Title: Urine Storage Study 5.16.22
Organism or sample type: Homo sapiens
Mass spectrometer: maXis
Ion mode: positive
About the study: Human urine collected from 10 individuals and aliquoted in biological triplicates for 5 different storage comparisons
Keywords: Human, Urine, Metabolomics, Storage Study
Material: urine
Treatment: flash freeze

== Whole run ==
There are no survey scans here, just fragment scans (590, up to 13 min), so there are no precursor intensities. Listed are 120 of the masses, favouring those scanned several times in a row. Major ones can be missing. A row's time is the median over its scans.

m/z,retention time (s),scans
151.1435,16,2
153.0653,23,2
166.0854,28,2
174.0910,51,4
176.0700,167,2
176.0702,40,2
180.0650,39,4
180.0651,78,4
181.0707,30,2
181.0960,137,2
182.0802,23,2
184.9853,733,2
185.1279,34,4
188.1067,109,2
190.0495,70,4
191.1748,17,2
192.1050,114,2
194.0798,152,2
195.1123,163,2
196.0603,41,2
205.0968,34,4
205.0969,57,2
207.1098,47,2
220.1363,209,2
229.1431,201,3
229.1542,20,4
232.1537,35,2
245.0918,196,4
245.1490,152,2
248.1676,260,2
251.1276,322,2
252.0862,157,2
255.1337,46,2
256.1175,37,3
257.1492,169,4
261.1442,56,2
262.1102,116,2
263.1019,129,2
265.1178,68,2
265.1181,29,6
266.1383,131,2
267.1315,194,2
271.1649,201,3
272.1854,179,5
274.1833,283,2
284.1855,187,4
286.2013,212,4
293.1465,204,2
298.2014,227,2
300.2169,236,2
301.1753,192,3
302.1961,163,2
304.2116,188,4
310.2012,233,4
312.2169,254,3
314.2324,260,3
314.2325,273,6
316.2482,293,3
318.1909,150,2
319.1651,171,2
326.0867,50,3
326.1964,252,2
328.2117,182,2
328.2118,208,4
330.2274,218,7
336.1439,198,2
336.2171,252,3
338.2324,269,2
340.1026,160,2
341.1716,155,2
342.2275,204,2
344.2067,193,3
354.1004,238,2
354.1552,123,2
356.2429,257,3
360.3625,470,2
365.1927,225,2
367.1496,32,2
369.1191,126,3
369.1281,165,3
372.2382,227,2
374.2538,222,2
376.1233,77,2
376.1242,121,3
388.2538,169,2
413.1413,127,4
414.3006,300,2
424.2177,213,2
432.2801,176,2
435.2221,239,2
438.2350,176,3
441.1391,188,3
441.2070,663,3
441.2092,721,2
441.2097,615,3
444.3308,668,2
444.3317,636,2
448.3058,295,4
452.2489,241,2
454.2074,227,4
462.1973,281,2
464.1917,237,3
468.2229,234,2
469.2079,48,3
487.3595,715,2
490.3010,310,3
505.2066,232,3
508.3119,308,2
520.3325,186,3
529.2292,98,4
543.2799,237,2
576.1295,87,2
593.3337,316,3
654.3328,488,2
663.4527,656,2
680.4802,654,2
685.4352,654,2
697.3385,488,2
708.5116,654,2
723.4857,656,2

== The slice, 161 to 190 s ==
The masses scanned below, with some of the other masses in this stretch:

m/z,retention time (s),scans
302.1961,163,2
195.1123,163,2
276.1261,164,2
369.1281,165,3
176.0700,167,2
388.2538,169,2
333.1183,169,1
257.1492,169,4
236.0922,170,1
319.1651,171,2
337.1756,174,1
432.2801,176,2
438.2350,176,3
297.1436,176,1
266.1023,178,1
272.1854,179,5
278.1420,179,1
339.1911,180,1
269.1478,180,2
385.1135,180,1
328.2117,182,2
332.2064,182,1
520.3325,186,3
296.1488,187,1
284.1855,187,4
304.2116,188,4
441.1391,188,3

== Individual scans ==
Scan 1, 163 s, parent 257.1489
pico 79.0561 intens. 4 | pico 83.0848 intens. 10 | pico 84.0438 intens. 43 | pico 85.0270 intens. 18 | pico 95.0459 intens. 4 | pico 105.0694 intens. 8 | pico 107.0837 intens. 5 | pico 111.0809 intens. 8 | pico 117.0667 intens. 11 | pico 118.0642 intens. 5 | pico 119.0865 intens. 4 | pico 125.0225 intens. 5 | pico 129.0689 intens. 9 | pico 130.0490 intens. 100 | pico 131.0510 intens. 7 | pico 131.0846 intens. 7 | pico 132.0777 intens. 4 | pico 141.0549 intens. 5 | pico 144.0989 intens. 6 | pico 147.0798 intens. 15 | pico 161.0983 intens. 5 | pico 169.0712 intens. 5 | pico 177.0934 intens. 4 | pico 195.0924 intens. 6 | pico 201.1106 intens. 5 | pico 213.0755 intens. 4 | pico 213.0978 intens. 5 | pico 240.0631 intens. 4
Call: C12H21N2O4+; most likely C12H20N2O4 as [M+H]+. No structure assigned. Confidence 0.82.
Ranked candidates for C12H20N2O4 [M+H]+:
C=CCCCCC(=O)NC(CCC(N)=O)C(=O)O (in silico) (0.09)
N(2)-[(2E)-3-methylhex-2-enoyl]-glutamine, CCCC(C)=CC(=O)NC(CCC(N)=O)C(=O)O (0.04)
none of these (0.87)
Peaks:
83.0848 C6H11+
84.0438 C4H6NO+
105.0694 C8H9+
111.0809 C7H11O+
118.0642 C8H8N+
125.0225 C6H5O3+
129.0689 C10H9+
130.0490 C5H8NO3+
131.0846 C10H11+
141.0549 C7H9O3+
147.0798 C10H11O+
201.1106 C10H17O4+

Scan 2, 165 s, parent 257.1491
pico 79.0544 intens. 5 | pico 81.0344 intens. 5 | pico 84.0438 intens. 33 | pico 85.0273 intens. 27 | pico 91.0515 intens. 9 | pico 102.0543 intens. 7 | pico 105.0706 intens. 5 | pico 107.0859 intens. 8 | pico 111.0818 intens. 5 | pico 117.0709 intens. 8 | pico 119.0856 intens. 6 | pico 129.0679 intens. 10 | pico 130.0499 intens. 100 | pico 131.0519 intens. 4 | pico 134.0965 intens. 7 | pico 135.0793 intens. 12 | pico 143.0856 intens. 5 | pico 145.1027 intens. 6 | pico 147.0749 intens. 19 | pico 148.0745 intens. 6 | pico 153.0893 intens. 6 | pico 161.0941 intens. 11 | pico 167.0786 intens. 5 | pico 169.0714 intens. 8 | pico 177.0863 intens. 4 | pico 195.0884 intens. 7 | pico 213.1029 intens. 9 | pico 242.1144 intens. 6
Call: C12H21N2O4+; most likely C12H20N2O4 as [M+H]+. No structure assigned. Confidence 0.84.
Ranked candidates for C12H20N2O4 [M+H]+:
C=CCCCCC(=O)NC(CCC(N)=O)C(=O)O (in silico) (0.14)
N(2)-[(2E)-3-methylhex-2-enoyl]-glutamine, CCCC(C)=CC(=O)NC(CCC(N)=O)C(=O)O (0.04)
none of these (0.82)
Peaks:
79.0544 C6H7+
84.0438 C4H6NO+
85.0273 C4H5O2+
102.0543 C4H8NO2+
107.0859 C8H11+
119.0856 C9H11+
130.0499 C5H8NO3+
134.0965 C9H12N+
135.0793 C9H11O+
143.0856 C11H11+
147.0749 C5H11N2O3+
148.0745 C9H10NO+
177.0863 C6H13N2O4+

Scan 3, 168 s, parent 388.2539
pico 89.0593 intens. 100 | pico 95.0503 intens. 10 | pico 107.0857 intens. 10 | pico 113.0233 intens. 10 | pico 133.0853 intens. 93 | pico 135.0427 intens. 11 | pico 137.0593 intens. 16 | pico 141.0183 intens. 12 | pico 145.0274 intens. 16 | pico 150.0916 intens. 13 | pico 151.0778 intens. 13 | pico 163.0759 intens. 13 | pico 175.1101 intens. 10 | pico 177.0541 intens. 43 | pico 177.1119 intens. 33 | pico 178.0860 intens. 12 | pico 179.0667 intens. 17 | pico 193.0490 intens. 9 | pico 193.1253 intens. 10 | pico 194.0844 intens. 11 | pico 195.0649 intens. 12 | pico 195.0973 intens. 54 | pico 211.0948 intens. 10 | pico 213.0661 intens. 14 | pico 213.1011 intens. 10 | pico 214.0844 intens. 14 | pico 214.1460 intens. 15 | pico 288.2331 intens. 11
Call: Likely Octaethylene glycol, OCCOCCOCCOCCOCCOCCOCCOCCO (C16H34O9, [M+NH4]+). Confidence 0.82.
Ranked candidates for C16H34O9 [M+NH4]+:
Octaethylene glycol, OCCOCCOCCOCCOCCOCCOCCOCCO (0.82)
none of these (0.18)
Peaks:
89.0593 C4H9O2+ from *CCOCCO
107.0857 C8H11+
113.0233 C5H5O3+
133.0853 C6H13O3+ from *CCOCCOCCO
135.0427 C8H7O2+
137.0593 C8H9O2+
141.0183 C6H5O4+
145.0274 C9H5O2+
150.0916 C9H12NO+
175.1101 C12H15O+
177.0541 C10H9O3+
177.1119 C8H17O4+ from *CCOCCOCCOCCO
178.0860 C10H12NO2+
195.0649 C10H11O4+
211.0948 C11H15O4+

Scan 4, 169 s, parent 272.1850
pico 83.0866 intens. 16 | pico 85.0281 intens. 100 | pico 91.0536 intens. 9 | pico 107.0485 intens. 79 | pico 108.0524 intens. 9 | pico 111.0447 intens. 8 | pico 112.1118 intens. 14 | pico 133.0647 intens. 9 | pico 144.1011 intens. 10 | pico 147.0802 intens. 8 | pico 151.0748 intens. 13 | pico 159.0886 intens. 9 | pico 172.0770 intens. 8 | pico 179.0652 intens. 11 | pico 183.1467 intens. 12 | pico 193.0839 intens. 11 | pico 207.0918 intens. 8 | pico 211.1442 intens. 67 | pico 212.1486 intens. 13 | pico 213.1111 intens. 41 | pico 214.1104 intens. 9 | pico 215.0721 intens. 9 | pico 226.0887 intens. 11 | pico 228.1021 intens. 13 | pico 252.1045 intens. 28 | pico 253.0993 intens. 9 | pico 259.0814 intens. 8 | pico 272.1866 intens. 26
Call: acylcarnitine; CAR 7:1; C14H25NO4; [M+H]+.
Peaks:
85.0281 C4H5O2+
91.0536 C7H7+
107.0485 C7H7O+
112.1118 C7H14N+
133.0647 C9H9O+
144.1011 C7H14NO2+
147.0802 C10H11O+
213.1111 C11H17O4+
272.1866 precursor

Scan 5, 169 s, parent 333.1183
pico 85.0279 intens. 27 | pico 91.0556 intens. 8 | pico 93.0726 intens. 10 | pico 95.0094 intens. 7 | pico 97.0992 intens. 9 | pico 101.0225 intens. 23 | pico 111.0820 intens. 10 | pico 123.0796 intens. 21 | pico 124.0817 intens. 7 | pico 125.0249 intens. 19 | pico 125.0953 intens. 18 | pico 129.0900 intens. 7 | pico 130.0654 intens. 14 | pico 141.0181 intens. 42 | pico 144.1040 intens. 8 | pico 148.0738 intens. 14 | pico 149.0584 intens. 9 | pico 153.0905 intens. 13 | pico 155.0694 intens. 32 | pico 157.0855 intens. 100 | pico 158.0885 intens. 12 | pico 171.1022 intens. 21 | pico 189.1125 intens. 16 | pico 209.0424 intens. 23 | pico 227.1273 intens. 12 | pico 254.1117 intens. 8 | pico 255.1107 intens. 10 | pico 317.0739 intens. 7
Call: Best ion formula, uncertain: C14H21O9+. Confidence 0.55.
Peaks:
85.0279 C4H5O2+
101.0225 C4H5O3+
123.0796 C8H11O+
125.0953 C8H13O+
129.0900 C7H13O2+
141.0181 C6H5O4+
149.0584 C9H9O2+
153.0905 C9H13O2+
155.0694 C8H11O3+
157.0855 C8H13O3+
227.1273 C12H19O4+

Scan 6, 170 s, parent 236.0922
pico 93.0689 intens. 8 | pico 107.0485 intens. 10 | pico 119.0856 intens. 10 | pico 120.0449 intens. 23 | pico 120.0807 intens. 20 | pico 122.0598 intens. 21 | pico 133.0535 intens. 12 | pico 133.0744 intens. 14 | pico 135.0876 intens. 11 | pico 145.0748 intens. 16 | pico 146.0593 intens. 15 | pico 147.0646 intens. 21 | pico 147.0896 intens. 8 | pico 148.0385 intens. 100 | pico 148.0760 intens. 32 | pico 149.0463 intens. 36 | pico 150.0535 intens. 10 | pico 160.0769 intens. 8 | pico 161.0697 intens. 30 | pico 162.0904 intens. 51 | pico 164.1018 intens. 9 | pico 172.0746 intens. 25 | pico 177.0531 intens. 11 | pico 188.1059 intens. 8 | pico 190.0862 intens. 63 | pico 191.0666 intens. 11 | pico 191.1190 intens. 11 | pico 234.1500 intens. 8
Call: C12H14NO4+; most likely C12H13NO4 as [M+H]+. No structure assigned. Confidence 0.91.
Peaks:
93.0689 C7H9+
107.0485 C7H7O+
119.0856 C9H11+
120.0807 C8H10N+
122.0598 C7H8NO+
146.0593 C9H8NO+
147.0646 C6H11O4+
148.0385 C8H6NO2+
148.0760 C9H10NO+
149.0463 C8H7NO2+•
150.0535 C8H8NO2+
162.0904 C10H12NO+
172.0746 C11H10NO+
177.0531 C10H9O3+
190.0862 C11H12NO2+

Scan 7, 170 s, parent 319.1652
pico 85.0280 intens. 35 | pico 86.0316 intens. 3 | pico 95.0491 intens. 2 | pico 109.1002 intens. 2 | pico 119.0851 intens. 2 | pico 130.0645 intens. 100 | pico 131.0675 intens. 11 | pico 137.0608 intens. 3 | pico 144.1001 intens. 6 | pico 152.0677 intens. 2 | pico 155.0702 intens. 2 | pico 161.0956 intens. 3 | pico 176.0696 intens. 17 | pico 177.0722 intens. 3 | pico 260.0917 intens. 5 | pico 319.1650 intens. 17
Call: [M+H]+ of C17H22N2O4; best candidate, uncertain: C[N+](C)(C)CC(CC(=O)[O-])OC(=O)Cc1c[nH]c2ccccc12. Confidence 0.61.
Ranked candidates for C17H22N2O4 [M+H]+:
C[N+](C)(C)CC(CC(=O)[O-])OC(=O)Cc1c[nH]c2ccccc12 (0.61)
none of these (0.39)
Peaks:
85.0280 C4H5O2+
130.0645 C9H8N+
176.0696 C10H10NO2+
260.0917 C14H14NO4+
319.1650 precursor

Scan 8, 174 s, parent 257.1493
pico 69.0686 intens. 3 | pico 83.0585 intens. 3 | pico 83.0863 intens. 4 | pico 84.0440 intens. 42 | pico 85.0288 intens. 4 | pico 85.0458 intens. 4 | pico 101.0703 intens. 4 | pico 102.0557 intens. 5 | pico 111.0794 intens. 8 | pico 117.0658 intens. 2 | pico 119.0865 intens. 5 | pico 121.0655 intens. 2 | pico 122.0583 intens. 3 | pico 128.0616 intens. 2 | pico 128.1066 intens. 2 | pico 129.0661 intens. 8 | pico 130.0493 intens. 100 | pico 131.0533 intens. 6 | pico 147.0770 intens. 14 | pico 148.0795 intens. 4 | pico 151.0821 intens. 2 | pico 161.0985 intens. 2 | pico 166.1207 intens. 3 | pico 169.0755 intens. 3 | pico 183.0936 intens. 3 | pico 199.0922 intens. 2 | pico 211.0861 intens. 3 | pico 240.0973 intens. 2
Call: Composition C12H21N2O4+; not identified further. Confidence 1.00.
Ranked candidates for C12H20N2O4 [M+H]+:
N(2)-[(2E)-3-methylhex-2-enoyl]-glutamine, CCCC(C)=CC(=O)NC(CCC(N)=O)C(=O)O (0.17)
5-amino-2-(hept-2-enoylamino)-5-oxopentanoic acid, CCCCC=CC(=O)NC(CCC(N)=O)C(=O)O (in silico) (0.06)
none of these (0.77)
Peaks:
84.0440 C4H6NO+
111.0794 C7H11O+
129.0661 C5H9N2O2+
130.0493 C5H8NO3+

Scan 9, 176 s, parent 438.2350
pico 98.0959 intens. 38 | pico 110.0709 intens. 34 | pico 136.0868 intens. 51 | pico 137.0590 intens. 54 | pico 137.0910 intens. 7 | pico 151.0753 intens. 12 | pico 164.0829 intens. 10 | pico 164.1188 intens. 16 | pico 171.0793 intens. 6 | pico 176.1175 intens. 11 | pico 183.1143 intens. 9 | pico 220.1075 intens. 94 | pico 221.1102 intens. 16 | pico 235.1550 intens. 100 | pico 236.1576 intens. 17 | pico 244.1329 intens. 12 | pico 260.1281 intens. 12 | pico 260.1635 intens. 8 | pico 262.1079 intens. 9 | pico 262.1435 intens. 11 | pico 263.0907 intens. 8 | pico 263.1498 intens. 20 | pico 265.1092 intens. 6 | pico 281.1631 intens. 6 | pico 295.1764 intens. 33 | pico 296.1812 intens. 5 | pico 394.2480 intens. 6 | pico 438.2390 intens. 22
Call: Neutral losses: C8H13NO5 to 235.1550. Fragments with one fitting formula: 151.0753 C9H11O2+, 110.0709 C5H8N3+, 98.0959 C6H12N+.

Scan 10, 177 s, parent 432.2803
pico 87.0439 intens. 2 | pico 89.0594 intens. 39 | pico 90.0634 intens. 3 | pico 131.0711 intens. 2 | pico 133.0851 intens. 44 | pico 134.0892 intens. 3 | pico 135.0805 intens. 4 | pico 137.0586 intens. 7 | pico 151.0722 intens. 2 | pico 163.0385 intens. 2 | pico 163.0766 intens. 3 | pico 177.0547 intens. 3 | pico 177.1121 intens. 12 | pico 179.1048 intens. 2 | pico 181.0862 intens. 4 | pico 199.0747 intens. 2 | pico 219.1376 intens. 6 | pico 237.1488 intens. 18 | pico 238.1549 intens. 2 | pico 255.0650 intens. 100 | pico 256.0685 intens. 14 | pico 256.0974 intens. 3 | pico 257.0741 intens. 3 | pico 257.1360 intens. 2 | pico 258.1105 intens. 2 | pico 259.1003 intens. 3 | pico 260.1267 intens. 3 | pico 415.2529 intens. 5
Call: Composition C18H42NO10+; not identified further. Much of the strong signal is not assigned to this ion.

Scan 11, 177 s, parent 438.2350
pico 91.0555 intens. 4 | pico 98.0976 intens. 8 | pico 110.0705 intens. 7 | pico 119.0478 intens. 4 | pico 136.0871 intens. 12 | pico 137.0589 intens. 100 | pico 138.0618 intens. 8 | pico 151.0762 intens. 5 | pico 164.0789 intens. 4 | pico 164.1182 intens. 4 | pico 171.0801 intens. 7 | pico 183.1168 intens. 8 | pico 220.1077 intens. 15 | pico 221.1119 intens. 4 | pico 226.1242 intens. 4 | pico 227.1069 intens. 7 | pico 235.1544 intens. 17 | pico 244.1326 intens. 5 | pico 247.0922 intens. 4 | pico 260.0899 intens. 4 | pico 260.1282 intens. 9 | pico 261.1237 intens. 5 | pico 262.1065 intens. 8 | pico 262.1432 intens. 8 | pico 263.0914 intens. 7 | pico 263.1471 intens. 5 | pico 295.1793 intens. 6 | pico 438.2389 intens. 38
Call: Neutral losses: C8H13NO5 to 235.1544. Fragments with one fitting formula: 110.0705 C5H8N3+.

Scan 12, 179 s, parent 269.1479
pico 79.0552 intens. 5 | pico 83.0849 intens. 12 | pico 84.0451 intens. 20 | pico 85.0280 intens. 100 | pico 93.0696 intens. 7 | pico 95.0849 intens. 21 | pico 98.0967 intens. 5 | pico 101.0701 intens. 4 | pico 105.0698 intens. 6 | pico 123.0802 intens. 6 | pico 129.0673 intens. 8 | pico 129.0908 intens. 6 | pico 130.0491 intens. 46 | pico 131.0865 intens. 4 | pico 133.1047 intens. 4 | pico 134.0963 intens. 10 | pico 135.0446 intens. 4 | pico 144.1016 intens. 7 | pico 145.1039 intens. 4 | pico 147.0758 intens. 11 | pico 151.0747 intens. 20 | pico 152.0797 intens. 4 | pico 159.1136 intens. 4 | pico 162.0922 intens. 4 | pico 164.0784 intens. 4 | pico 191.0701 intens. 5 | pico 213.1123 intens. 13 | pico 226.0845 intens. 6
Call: C13H21N2O4+; most likely C13H20N2O4 as [M+H]+. No structure assigned. Confidence 0.74.
Peaks:
83.0849 C6H11+
85.0280 C4H5O2+
93.0696 C7H9+
95.0849 C7H11+
98.0967 C6H12N+
105.0698 C8H9+
123.0802 C8H11O+
129.0908 C7H13O2+
130.0491 C5H8NO3+
134.0963 C9H12N+
144.1016 C7H14NO2+
147.0758 C5H11N2O3+
151.0747 C9H11O2+
191.0701 C11H11O3+
213.1123 C11H17O4+

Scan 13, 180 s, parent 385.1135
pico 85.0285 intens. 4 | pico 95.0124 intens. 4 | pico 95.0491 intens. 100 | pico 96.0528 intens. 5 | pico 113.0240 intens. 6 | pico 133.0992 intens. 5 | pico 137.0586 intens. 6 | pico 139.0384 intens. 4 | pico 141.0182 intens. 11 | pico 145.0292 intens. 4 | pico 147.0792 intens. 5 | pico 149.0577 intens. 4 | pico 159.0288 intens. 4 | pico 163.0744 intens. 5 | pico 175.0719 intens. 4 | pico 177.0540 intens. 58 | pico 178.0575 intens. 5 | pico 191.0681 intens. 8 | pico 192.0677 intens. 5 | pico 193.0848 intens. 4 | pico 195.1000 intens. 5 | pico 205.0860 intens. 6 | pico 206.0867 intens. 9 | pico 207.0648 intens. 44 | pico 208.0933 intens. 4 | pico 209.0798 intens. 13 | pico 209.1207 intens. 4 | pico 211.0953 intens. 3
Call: C17H21O10+; most likely C17H20O10 as [M+H]+. No structure assigned. Confidence 0.90.
Peaks:
85.0285 C4H5O2+
95.0491 C6H7O+
137.0586 C8H9O2+
141.0182 C6H5O4+
147.0792 C10H11O+
163.0744 C10H11O2+
177.0540 C10H9O3+
195.1000 C11H15O3+
205.0860 C12H13O3+
207.0648 C11H11O4+
209.0798 C11H13O4+

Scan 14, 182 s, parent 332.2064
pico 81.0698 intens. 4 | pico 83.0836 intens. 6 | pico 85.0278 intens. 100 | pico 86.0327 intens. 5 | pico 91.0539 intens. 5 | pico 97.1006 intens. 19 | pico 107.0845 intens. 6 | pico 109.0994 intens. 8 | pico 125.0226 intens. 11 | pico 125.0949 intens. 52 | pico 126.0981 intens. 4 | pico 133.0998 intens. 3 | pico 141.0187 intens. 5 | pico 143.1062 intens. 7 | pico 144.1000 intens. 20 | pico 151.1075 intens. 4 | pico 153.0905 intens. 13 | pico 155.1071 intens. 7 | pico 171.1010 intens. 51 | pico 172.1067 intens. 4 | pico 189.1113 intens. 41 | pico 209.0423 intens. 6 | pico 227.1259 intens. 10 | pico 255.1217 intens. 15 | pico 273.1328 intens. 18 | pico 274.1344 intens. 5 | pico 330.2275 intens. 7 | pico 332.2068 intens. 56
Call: [M+H]+ of CAR 9:1;O2, C16H29NO6 (rule-based lipid annotation).
Peaks:
81.0698 C6H9+
85.0278 C4H5O2+
91.0539 C7H7+
97.1006 C7H13+
107.0845 C8H11+
125.0226 C6H5O3+
125.0949 C8H13O+
143.1062 C8H15O2+
153.0905 C9H13O2+
171.1010 C9H15O3+
189.1113 C9H17O4+
227.1259 C12H19O4+
255.1217 C13H19O5+
273.1328 C13H21O6+
332.2068 precursor

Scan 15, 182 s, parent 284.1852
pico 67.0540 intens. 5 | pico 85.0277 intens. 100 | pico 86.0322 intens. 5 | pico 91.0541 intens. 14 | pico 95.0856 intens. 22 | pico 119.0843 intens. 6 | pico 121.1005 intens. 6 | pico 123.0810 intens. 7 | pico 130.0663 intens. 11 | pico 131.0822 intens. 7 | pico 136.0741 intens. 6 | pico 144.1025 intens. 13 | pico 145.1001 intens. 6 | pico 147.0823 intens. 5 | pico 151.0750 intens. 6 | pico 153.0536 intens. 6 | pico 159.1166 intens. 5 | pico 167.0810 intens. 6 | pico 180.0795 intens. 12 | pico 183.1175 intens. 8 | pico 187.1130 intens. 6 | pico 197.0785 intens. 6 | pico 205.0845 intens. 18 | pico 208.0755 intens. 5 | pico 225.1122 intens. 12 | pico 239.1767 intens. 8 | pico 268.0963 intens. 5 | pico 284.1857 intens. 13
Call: Fragments are those of a acylcarnitine. Mass fits CAR 8:2, C15H25NO4, as [M+H]+.
Peaks:
67.0540 C5H7+
85.0277 C4H5O2+
91.0541 C7H7+
95.0856 C7H11+
119.0843 C9H11+
121.1005 C9H13+
145.1001 C11H13+
151.0750 C9H11O2+
153.0536 C8H9O3+
159.1166 C12H15+
225.1122 C12H17O4+
284.1857 precursor

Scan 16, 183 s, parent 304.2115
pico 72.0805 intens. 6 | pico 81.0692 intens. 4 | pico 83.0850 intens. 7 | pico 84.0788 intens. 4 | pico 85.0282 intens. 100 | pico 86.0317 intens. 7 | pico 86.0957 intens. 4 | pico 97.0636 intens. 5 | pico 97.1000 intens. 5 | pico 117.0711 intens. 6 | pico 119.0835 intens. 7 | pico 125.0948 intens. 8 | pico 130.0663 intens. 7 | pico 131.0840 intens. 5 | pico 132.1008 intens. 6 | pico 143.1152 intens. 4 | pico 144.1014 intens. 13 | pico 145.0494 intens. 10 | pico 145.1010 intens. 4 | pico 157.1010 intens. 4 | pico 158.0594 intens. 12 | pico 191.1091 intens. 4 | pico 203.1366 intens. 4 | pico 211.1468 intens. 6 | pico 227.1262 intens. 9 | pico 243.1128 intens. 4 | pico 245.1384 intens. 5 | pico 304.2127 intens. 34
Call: Lipid: CAR 8:0;O (C15H29NO5, [M+H]+).
Peaks:
72.0805 C4H10N+
83.0850 C6H11+
85.0282 C4H5O2+
86.0957 C5H12N+
97.0636 C6H9O+
97.1000 C7H13+
125.0948 C8H13O+
131.0840 C10H11+
132.1008 C6H14NO2+
144.1014 C7H14NO2+
145.0494 C6H9O4+
157.1010 C12H13+
227.1262 C12H19O4+
245.1384 C12H21O5+
304.2127 precursor

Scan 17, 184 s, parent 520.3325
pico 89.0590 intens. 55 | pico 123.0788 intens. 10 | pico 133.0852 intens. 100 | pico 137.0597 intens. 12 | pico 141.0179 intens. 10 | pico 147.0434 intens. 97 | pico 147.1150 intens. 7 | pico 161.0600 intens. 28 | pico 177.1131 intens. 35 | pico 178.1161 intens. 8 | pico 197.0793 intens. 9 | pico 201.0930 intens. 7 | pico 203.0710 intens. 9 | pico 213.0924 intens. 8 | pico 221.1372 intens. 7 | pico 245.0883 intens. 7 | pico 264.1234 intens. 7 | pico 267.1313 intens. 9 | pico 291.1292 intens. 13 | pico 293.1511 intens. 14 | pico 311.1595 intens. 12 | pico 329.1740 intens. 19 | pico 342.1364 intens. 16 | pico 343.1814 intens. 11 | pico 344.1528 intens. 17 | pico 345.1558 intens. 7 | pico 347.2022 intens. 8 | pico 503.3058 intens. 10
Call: Best ion formula, uncertain: C22H50NO12+. Confidence 0.74.
Peaks:
89.0590 C4H9O2+
133.0852 C6H13O3+
137.0597 C8H9O2+
141.0179 C6H5O4+
147.0434 C9H7O2+
161.0600 C10H9O2+
177.1131 C11H15NO+•
197.0793 C10H13O4+
221.1372 C10H21O5+
503.3058 C22H47O12+

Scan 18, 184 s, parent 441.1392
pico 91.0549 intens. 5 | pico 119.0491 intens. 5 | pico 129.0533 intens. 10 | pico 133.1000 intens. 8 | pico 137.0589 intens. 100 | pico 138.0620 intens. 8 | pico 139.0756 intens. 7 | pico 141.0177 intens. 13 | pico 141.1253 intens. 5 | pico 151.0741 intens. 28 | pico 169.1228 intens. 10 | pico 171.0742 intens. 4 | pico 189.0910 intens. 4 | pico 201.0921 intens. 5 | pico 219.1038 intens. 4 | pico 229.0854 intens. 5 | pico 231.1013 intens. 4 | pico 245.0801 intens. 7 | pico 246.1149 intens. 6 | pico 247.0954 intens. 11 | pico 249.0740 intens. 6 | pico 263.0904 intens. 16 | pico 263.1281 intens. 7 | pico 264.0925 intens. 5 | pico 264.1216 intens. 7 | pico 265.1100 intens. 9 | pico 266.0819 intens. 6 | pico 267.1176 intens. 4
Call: Fragments with one fitting formula: 139.0756 C8H11O2+, 133.1000 C10H13+.

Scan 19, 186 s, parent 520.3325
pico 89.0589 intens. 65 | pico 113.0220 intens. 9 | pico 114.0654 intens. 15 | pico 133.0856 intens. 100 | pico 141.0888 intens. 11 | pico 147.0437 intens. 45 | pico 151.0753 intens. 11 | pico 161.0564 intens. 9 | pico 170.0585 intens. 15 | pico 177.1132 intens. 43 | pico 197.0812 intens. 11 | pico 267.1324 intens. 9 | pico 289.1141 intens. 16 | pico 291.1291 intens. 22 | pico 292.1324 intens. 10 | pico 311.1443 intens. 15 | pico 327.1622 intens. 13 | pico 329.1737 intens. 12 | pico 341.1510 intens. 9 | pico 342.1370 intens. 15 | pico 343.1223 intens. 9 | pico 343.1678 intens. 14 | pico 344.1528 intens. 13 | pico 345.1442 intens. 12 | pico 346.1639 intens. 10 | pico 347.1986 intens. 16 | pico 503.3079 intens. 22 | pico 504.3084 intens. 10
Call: Composition C22H50NO12+; not identified further. Confidence 0.95.
Peaks:
89.0589 C4H9O2+
113.0220 C5H5O3+
133.0856 C6H13O3+
147.0437 C9H7O2+
151.0753 C9H11O2+
170.0585 C11H8NO+
177.1132 C11H15NO+•

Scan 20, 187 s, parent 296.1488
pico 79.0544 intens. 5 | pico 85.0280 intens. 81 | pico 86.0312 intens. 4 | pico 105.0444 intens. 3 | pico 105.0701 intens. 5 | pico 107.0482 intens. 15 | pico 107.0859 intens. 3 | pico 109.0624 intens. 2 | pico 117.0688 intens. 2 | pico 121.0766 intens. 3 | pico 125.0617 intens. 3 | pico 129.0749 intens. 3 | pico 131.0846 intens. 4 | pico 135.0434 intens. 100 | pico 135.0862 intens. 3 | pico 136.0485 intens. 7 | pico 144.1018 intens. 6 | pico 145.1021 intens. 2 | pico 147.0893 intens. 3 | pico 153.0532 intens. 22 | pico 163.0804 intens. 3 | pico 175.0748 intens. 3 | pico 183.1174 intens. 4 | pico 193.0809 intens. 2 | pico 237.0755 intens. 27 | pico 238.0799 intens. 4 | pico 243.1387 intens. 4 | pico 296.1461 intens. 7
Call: Composition C15H22NO5+; not identified further. Confidence 0.99.
Peaks:
79.0544 C6H7+
85.0280 C4H5O2+
105.0701 C8H9+
107.0482 C7H7O+
131.0846 C10H11+
135.0434 C8H7O2+
144.1018 C7H14NO2+
153.0532 C8H9O3+
237.0755 C12H13O5+
296.1461 precursor

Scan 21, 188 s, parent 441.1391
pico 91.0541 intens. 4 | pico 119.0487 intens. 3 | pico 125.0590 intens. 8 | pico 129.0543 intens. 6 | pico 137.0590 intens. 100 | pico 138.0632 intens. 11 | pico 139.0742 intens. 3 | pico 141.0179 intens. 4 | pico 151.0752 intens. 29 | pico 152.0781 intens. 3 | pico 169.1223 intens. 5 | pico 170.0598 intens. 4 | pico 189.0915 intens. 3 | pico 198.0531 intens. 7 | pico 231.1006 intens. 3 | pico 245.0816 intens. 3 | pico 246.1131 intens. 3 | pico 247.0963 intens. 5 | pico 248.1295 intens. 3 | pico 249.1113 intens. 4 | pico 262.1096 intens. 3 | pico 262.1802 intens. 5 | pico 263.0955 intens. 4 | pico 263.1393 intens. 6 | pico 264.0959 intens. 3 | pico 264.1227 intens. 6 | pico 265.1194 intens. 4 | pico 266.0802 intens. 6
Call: Fragments with one fitting formula: 169.1223 C10H17O2+, 151.0752 C9H11O2+, 129.0543 C6H9O3+. Formula candidates: C21H21N4O7+ 0.09; C17H27N2NaO8P+ 0.08.

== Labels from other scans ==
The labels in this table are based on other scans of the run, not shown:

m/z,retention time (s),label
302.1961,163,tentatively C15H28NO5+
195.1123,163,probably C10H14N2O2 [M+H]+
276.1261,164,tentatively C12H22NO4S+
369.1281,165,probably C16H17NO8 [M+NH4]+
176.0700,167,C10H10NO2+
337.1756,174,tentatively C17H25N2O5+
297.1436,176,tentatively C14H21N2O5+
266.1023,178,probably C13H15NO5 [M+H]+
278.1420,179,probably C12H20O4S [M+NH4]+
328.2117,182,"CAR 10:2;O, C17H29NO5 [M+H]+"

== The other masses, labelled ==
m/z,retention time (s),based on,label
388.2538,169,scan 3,"likely Octaethylene glycol, C16H34O9 [M+NH4]+, usually a lab contaminant"
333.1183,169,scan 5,tentatively C14H21O9+
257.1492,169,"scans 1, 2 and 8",probably C12H20N2O4 [M+H]+
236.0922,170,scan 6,probably C12H13NO4 [M+H]+
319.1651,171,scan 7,"tentatively C[N+](C)(C)CC(CC(=O)[O-])OC(=O)Cc1c[nH]c2ccccc12, C17H22N2O4 [M+H]+"
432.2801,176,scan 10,probably C18H42NO10+ (the spectrum may be mixed)
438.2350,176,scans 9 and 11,no label
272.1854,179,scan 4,"CAR 7:1, C14H25NO4 [M+H]+"
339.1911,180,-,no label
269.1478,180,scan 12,probably C13H20N2O4 [M+H]+
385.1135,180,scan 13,probably C17H20O10 [M+H]+
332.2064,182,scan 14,"CAR 9:1;O2, C16H29NO6 [M+H]+"
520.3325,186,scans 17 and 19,tentatively C22H50NO12+
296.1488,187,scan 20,C15H22NO5+
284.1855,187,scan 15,"CAR 8:2, C15H25NO4 [M+H]+"
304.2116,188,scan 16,"CAR 8:0;O, C15H29NO5 [M+H]+"
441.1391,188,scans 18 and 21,no label